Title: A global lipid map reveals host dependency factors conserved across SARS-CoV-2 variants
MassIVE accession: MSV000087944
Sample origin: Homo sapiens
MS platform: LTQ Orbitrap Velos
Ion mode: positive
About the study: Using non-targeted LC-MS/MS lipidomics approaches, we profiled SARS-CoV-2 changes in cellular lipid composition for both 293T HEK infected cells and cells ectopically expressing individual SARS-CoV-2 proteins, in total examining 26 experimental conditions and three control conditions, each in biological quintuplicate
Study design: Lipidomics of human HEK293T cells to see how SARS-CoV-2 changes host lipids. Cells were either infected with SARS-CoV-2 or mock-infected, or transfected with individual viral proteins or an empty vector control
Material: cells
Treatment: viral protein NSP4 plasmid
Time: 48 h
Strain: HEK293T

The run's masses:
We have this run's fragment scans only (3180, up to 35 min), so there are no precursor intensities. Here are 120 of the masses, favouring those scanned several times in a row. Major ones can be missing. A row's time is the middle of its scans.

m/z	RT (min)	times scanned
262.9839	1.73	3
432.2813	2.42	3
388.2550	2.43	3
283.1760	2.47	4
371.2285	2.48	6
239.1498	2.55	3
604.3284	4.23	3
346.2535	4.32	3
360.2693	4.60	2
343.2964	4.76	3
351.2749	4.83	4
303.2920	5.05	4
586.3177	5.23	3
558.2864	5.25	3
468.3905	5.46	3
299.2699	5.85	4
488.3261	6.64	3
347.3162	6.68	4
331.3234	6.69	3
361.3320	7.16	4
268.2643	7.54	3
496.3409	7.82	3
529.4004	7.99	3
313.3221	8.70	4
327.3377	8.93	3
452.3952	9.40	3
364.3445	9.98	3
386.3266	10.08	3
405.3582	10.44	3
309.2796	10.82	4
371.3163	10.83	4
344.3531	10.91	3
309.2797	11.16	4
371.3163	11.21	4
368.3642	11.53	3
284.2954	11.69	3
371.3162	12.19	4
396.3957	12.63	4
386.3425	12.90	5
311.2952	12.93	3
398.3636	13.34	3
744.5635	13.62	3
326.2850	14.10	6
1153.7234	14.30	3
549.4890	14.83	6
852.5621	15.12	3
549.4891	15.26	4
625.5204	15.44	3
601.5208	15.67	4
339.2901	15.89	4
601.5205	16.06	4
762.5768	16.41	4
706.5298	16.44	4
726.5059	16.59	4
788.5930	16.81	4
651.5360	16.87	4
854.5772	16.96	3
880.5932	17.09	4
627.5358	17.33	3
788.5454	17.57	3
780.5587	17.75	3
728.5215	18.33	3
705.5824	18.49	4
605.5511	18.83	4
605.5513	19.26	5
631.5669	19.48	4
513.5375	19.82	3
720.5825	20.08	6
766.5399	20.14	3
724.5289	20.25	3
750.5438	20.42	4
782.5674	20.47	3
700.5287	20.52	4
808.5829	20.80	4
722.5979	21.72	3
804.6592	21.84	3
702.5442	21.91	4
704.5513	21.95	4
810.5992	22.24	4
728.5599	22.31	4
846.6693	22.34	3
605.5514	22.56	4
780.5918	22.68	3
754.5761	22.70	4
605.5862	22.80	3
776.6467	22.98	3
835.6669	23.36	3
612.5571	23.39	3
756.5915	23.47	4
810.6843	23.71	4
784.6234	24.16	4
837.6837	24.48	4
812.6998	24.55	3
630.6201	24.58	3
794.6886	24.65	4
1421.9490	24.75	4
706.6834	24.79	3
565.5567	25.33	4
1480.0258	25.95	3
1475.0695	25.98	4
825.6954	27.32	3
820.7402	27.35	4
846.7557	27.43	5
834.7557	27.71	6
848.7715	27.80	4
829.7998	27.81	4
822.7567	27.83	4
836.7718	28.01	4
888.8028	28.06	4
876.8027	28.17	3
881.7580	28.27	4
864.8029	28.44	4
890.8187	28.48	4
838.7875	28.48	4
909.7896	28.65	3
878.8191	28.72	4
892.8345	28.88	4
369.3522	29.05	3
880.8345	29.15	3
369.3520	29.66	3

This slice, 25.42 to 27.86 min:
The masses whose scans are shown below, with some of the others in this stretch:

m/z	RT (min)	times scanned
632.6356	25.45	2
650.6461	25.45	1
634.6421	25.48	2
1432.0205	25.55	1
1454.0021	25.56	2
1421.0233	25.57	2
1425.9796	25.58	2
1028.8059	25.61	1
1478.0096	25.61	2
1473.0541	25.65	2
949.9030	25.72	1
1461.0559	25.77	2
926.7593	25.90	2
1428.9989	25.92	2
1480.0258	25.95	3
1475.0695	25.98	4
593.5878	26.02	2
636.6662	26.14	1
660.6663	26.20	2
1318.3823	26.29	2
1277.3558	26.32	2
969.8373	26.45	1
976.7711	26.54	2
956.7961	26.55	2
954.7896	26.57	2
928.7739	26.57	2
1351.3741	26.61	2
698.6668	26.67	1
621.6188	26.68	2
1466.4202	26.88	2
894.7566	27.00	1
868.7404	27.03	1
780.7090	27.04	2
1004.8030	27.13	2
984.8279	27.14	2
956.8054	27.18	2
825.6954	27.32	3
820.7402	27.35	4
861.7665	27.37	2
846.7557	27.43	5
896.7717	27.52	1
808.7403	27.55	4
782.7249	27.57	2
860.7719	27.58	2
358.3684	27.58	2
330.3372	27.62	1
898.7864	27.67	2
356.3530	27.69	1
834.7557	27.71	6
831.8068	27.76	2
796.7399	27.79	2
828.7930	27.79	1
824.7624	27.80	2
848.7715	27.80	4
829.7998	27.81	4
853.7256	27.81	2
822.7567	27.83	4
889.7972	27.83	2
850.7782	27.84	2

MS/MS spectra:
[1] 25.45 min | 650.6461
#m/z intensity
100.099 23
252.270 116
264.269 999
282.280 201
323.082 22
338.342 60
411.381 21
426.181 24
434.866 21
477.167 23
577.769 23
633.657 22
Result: Cer 18:1;O2/24:0, C42H83NO3, [M+H]+; ceramide by its class-specific fragments.
Annotated peaks: 338.342 C22H44NO+; 282.280 C18H36NO+; 264.269 C18H34N+

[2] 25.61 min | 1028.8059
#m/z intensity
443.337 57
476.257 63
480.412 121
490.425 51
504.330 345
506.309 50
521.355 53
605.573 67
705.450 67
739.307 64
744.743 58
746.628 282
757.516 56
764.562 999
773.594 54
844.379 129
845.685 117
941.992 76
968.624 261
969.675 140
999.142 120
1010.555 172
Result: Ion formula probably C62H111NO8P+.

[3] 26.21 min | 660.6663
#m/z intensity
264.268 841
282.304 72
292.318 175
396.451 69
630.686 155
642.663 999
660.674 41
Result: Cer 18:1;O2/26:0, C44H87NO3, [M+H-H2O]+; ceramide by its class-specific fragments.
Annotated peaks: 660.674 C44H86NO2+ (precursor); 264.268 C18H34N+

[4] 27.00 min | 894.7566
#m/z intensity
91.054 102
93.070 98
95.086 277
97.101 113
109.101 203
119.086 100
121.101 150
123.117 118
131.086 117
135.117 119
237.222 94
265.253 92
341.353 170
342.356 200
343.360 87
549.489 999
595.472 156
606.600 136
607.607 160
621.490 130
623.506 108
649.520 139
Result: [M+NH4]+ of TG 54:7, C57H96O6 (rule-based lipid annotation).
Annotated peaks: 649.520 C43H69O4+; 623.506 C41H67O4+; 621.490 C41H65O4+; 607.607 C43H77N+•; 606.600 C43H76N+; 595.472 C39H63O4+; 549.489 C35H65O4+; 265.253 C18H33O+; 237.222 C16H29O+; 135.117 C10H15+; 131.086 C10H11+; 123.117 C9H15+; 121.101 C9H13+; 119.086 C9H11+; 109.101 C8H13+; 97.101 C7H13+; 95.086 C7H11+; 93.070 C7H9+; 91.054 C7H7+

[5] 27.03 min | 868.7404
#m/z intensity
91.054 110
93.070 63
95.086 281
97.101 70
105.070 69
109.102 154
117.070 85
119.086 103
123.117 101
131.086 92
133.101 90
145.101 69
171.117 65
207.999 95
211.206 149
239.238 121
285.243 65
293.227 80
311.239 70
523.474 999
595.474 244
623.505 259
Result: triacylglycerol; TG 52:6; C55H94O6; [M+NH4]+.
Annotated peaks: 623.505 C41H67O4+; 595.474 C39H63O4+; 523.474 C33H63O4+; 311.239 C22H31O+; 293.227 C22H29+; 285.243 C17H33O3+; 239.238 C16H31O+; 211.206 C14H27O+; 171.117 C13H15+; 145.101 C11H13+; 133.101 C10H13+; 131.086 C10H11+; 123.117 C9H15+; 119.086 C9H11+; 117.070 C9H9+; 109.102 C8H13+; 105.070 C8H9+; 97.101 C7H13+; 95.086 C7H11+; 93.070 C7H9+; 91.054 C7H7+

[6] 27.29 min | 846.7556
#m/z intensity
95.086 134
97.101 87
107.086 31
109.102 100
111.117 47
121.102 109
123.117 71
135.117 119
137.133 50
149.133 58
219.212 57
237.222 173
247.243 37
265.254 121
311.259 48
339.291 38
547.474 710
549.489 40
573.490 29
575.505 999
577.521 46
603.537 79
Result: Level 3: TG 50:3 | C53H96O6 | [M+NH4]+.
Annotated peaks: 603.537 C39H71O4+; 577.521 C37H69O4+; 575.505 C37H67O4+; 547.474 C35H63O4+; 311.259 C19H35O3+; 265.254 C18H33O+; 237.222 C16H29O+; 219.212 C16H27+; 149.133 C11H17+; 137.133 C10H17+; 135.117 C10H15+; 123.117 C9H15+; 121.102 C9H13+; 111.117 C8H15+; 109.102 C8H13+; 97.101 C7H13+; 95.086 C7H11+

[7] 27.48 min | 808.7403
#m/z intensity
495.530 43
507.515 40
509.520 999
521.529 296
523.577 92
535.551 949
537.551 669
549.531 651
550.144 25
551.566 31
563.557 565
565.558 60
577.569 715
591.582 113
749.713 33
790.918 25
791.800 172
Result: The ion is C50H98NO6+. This scan alone may not settle the call.

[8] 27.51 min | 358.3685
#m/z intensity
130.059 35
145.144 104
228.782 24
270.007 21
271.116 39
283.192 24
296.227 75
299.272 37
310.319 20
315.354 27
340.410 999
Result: Ion formula probably C22H48NO2+.

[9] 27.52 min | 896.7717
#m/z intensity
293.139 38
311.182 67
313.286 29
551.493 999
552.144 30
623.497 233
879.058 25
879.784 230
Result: The ion is C57H102NO6+. Class: Glycerolipids.

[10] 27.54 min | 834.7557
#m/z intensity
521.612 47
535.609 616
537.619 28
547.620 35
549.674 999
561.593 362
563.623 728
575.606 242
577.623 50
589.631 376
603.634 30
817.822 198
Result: Ion formula probably C52H100NO6+.

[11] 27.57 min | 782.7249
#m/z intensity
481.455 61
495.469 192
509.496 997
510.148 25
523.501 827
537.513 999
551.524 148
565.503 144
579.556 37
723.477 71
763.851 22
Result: The ion is C48H96NO6+. Class: Glycerolipids.
Annotated peaks: 509.496 C33H65O3+

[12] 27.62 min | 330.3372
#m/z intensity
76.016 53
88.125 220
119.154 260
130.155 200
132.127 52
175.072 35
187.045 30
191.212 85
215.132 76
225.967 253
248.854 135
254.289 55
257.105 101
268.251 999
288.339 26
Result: Ion formula probably C20H44NO2+. Some main peaks are unassigned, so the spectrum may be mixed.

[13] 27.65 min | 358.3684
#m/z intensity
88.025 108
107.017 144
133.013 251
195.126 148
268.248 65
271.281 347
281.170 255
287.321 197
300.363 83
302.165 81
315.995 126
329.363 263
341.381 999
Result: Ion formula probably C22H48NO2+.

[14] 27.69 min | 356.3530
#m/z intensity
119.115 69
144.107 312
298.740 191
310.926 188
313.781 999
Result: The ion is C22H46NO2+. Some main peaks are unassigned, so the spectrum may be mixed.

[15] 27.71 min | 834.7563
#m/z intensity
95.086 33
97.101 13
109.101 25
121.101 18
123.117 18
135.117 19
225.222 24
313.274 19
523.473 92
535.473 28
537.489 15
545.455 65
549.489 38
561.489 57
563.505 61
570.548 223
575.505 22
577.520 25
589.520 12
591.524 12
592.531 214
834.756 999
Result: Ion formula probably C52H100NO6+. This scan alone may not settle the call.
Annotated peaks: 834.756 C52H100NO6+ (precursor); 592.531 C37H70NO4+; 589.520 C38H69O4+; 577.520 C37H69O4+; 575.505 C37H67O4+; 570.548 C35H72NO4+; 563.505 C36H67O4+; 561.489 C36H65O4+; 549.489 C35H65O4+; 537.489 C34H65O4+; 535.473 C34H63O4+; 523.473 C33H63O4+; 313.274 C19H37O3+; 225.222 C15H29O+; 135.117 C10H15+; 123.117 C9H15+; 121.101 C9H13+; 109.101 C8H13+; 97.101 C7H13+; 95.086 C7H11+

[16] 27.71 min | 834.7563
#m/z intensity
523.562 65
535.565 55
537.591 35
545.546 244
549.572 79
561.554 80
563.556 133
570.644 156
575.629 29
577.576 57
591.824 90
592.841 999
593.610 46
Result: Ion formula probably C52H100NO6+. This scan alone may not settle the call. Some main peaks are unassigned, so the spectrum may be mixed.

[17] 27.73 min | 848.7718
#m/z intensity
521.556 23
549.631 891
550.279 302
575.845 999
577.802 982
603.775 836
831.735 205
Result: Ion formula probably C53H102NO6+. This scan alone may not settle the call. Some main peaks are unassigned, so the spectrum may be mixed.

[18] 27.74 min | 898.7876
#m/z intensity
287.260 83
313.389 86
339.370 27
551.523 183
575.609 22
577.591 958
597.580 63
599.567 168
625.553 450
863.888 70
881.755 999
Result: Ion formula probably C57H104NO6+.

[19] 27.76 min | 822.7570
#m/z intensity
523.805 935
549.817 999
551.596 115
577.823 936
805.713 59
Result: Ion formula probably C51H100NO6+. This scan alone may not settle the call. Some main peaks are unassigned, so the spectrum may be mixed.

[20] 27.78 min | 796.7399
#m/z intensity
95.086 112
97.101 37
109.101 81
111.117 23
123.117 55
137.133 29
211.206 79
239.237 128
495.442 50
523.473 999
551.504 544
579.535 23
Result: Level 3: TG 46:0 | C49H94O6 | [M+NH4]+. Sum composition; the individual chains are not resolved.
Annotated peaks: 551.504 C35H67O4+; 523.473 C33H63O4+; 495.442 C31H59O4+; 239.237 C16H31O+; 211.206 C14H27O+; 123.117 C9H15+; 109.101 C8H13+; 95.086 C7H11+

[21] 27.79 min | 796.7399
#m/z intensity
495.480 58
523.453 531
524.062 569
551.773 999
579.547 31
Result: Ion formula probably C49H98NO6+. Some main peaks are unassigned, so the spectrum may be mixed.

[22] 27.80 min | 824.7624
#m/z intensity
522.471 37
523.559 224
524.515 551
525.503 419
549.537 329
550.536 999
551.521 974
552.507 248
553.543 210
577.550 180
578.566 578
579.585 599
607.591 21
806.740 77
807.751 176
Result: Ion formula probably C51H100NO6+. The selected precursor is its M+2 isotope peak.

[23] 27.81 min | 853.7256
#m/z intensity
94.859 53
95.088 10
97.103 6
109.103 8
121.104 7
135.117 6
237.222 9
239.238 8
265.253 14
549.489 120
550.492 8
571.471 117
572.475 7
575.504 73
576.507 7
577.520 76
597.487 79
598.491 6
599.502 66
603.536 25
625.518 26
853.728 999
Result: Likely formula C53H98O6 ([M+Na]+, ion C53H98NaO6+). Class: Glycerolipids.
Annotated peaks: 853.728 C53H98NaO6+ (precursor); 625.518 C39H70NaO4+; 603.536 C39H71O4+; 599.502 C37H68NaO4+; 597.487 C37H66NaO4+; 577.520 C37H69O4+; 575.504 C37H67O4+; 571.471 C35H64NaO4+; 549.489 C35H65O4+; 265.253 C18H33O+; 239.238 C16H31O+; 237.222 C16H29O+; 135.117 C10H15+

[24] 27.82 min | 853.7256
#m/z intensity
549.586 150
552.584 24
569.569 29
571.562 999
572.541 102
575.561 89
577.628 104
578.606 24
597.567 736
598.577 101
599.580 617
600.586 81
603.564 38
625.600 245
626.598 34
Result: The ion is C53H98NaO6+. This scan alone may not settle the call.

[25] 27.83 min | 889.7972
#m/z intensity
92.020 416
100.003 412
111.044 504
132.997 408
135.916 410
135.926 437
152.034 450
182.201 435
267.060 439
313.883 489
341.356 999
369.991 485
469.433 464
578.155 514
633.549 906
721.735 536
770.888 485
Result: Ion formula probably C55H105N2O6+. This ion alone may not settle the call.

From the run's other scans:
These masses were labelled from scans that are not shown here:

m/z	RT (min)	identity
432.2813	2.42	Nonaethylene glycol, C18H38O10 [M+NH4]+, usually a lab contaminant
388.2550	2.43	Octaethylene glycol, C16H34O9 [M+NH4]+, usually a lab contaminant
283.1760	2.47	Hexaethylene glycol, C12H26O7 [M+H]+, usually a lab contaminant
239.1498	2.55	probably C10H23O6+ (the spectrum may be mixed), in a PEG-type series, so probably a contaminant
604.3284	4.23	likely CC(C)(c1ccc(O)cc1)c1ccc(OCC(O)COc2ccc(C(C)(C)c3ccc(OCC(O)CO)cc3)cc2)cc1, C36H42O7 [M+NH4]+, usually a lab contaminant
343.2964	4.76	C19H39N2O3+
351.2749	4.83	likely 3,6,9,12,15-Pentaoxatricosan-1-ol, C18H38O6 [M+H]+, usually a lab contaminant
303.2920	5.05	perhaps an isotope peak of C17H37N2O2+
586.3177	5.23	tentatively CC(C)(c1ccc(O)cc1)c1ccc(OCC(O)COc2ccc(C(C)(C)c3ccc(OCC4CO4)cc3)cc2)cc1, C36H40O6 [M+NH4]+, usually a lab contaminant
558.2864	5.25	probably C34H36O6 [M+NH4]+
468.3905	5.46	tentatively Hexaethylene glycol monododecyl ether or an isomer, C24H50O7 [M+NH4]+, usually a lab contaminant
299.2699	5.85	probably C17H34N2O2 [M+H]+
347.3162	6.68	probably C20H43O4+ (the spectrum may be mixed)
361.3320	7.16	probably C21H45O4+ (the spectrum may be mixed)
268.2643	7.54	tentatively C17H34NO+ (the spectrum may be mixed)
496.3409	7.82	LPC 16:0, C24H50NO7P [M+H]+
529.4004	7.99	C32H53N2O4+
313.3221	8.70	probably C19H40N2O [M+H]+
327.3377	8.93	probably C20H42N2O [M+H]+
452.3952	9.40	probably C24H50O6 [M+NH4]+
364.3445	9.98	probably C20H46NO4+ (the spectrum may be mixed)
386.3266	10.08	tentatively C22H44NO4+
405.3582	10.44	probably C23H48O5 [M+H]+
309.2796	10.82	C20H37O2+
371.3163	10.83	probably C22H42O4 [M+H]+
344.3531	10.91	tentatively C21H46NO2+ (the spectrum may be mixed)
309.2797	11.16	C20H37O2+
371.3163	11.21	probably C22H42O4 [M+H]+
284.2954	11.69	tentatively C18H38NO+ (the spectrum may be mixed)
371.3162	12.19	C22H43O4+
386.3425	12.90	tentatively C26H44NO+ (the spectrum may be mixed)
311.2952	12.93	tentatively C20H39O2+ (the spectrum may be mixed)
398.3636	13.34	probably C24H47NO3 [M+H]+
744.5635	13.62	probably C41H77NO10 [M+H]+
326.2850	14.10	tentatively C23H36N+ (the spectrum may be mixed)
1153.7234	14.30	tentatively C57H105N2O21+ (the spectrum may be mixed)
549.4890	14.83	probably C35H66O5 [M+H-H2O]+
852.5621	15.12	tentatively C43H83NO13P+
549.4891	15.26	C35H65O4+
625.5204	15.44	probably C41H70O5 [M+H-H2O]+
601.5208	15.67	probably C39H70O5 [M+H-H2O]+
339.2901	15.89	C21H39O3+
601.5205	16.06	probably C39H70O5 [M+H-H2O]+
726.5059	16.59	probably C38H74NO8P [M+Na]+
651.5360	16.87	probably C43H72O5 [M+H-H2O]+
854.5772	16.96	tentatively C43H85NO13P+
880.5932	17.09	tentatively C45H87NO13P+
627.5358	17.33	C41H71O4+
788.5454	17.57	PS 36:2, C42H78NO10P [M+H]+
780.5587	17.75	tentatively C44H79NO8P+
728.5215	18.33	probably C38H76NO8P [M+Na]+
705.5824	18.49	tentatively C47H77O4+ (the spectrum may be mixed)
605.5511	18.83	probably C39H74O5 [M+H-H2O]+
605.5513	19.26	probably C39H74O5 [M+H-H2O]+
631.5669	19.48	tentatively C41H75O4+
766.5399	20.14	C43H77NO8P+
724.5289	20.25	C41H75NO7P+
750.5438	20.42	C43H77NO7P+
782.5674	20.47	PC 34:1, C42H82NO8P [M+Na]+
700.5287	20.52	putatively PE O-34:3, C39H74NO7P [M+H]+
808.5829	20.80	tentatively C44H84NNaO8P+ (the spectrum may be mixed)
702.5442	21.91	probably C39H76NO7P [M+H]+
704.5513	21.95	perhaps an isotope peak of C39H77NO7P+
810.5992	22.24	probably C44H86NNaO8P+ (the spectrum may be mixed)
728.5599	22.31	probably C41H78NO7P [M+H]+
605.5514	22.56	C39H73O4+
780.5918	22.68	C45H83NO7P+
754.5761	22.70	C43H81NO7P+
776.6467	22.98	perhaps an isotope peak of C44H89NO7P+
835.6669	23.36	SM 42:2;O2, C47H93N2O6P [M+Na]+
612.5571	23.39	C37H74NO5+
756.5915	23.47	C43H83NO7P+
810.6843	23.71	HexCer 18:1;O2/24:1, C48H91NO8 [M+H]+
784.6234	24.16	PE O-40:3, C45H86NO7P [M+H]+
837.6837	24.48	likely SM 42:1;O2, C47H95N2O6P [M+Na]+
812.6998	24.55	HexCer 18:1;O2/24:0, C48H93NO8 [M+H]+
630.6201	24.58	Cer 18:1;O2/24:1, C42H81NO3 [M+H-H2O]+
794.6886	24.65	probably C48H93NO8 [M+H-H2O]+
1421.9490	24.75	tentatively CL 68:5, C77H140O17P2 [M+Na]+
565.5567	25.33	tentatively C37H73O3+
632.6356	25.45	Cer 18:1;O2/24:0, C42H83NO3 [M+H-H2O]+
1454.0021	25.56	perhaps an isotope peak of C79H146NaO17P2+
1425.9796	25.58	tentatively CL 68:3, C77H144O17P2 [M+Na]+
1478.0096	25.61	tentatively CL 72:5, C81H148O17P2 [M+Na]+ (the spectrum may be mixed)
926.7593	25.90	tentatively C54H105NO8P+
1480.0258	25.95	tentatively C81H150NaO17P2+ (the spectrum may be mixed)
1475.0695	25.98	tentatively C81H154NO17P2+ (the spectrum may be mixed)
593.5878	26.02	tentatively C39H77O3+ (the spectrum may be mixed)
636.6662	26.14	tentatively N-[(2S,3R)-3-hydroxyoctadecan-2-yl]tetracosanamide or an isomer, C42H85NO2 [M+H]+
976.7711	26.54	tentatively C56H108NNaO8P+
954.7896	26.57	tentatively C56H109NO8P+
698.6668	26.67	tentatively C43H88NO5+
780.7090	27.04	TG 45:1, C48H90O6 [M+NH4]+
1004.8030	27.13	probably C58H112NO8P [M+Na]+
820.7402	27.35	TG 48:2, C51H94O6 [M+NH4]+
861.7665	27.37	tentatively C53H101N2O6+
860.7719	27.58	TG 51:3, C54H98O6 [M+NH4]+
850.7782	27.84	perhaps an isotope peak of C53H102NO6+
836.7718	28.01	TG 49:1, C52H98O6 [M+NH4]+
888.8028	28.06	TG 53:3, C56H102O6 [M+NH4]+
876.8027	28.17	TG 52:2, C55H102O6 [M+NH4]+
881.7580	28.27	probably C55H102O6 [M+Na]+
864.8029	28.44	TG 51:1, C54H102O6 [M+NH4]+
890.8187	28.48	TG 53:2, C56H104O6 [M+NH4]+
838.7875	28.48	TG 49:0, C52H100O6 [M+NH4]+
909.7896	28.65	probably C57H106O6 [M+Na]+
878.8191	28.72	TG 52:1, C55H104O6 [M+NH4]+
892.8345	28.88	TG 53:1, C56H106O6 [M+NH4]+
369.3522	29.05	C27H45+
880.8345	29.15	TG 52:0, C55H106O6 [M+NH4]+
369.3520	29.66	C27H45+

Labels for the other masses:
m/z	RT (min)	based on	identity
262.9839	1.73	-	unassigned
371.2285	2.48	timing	probably [M+H]+ of the molecule that gives 388.2550 (Octaethylene glycol), usually a lab contaminant
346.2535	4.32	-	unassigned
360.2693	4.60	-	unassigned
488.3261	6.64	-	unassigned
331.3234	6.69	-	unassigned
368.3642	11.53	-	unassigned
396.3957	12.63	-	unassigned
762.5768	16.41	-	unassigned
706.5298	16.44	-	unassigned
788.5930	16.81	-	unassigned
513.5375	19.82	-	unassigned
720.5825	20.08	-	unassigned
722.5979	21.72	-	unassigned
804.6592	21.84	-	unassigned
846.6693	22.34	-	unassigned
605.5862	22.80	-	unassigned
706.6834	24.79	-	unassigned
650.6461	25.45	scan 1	Cer 18:1;O2/24:0, C42H83NO3 [M+H]+
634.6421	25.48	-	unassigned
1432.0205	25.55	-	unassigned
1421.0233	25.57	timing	probably [M+NH4]+ of the molecule that gives 1425.9796 (tentatively CL 68:3)
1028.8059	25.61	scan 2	tentatively C62H111NO8P+
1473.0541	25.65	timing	probably [M+NH4]+ of the molecule that gives 1478.0096 (tentatively CL 72:5)
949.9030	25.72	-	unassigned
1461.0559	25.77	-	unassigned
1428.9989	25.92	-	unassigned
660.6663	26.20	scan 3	Cer 18:1;O2/26:0, C44H87NO3 [M+H-H2O]+
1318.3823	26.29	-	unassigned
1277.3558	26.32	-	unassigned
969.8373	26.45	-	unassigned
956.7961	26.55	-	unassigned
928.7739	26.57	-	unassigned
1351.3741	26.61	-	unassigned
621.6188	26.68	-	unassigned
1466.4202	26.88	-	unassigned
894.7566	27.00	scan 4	TG 54:7, C57H96O6 [M+NH4]+
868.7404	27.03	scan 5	TG 52:6, C55H94O6 [M+NH4]+
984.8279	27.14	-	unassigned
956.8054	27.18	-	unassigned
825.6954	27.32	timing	probably [M+Na]+ of the molecule that gives 820.7402 (TG 48:2)
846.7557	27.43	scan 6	TG 50:3, C53H96O6 [M+NH4]+
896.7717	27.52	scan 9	C57H102NO6+
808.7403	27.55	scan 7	probably C50H98NO6+
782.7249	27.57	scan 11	C48H96NO6+
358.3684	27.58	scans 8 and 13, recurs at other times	tentatively C22H48NO2+ (perhaps background, or a peak's tail)
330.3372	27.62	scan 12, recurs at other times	tentatively C20H44NO2+ (the spectrum may be mixed) (perhaps background, or a peak's tail)
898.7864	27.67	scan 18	tentatively C57H104NO6+
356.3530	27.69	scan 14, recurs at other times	probably C22H46NO2+ (the spectrum may be mixed) (perhaps background, or a peak's tail)
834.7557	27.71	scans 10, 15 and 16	tentatively C52H100NO6+
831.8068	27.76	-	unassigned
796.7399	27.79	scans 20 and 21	TG 46:0, C49H94O6 [M+NH4]+
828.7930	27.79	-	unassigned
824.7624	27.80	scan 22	perhaps an isotope peak of C51H100NO6+
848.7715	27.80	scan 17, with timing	probably [M+NH4]+ of the molecule that gives 853.7256 (C53H98O6)
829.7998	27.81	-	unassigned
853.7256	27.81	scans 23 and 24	probably C53H98O6 [M+Na]+
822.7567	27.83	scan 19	tentatively C51H100NO6+ (the spectrum may be mixed)
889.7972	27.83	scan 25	tentatively C55H105N2O6+

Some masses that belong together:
- At 2.43 min, 2 masses probably come from one molecule, Octaethylene glycol (C16H34O9), usually a lab contaminant: 388.2550 [M+NH4]+ and 371.2285 [M+H]+.
- At 25.58 min, 2 masses probably come from one molecule, tentatively CL 68:3 (C77H144O17P2): 1425.9796 [M+Na]+ and 1421.0233 [M+NH4]+.
- At 25.61 min, 2 masses probably come from one molecule, tentatively CL 72:5 (C81H148O17P2): 1478.0096 [M+Na]+ and 1473.0541 [M+NH4]+.
- At 27.35 min, 2 masses probably come from one molecule, TG 48:2 (C51H94O6): 820.7402 [M+NH4]+ and 825.6954 [M+Na]+.
- At 27.81 min, 2 masses probably come from one molecule, C53H98O6: 853.7256 [M+Na]+ and 848.7715 [M+NH4]+.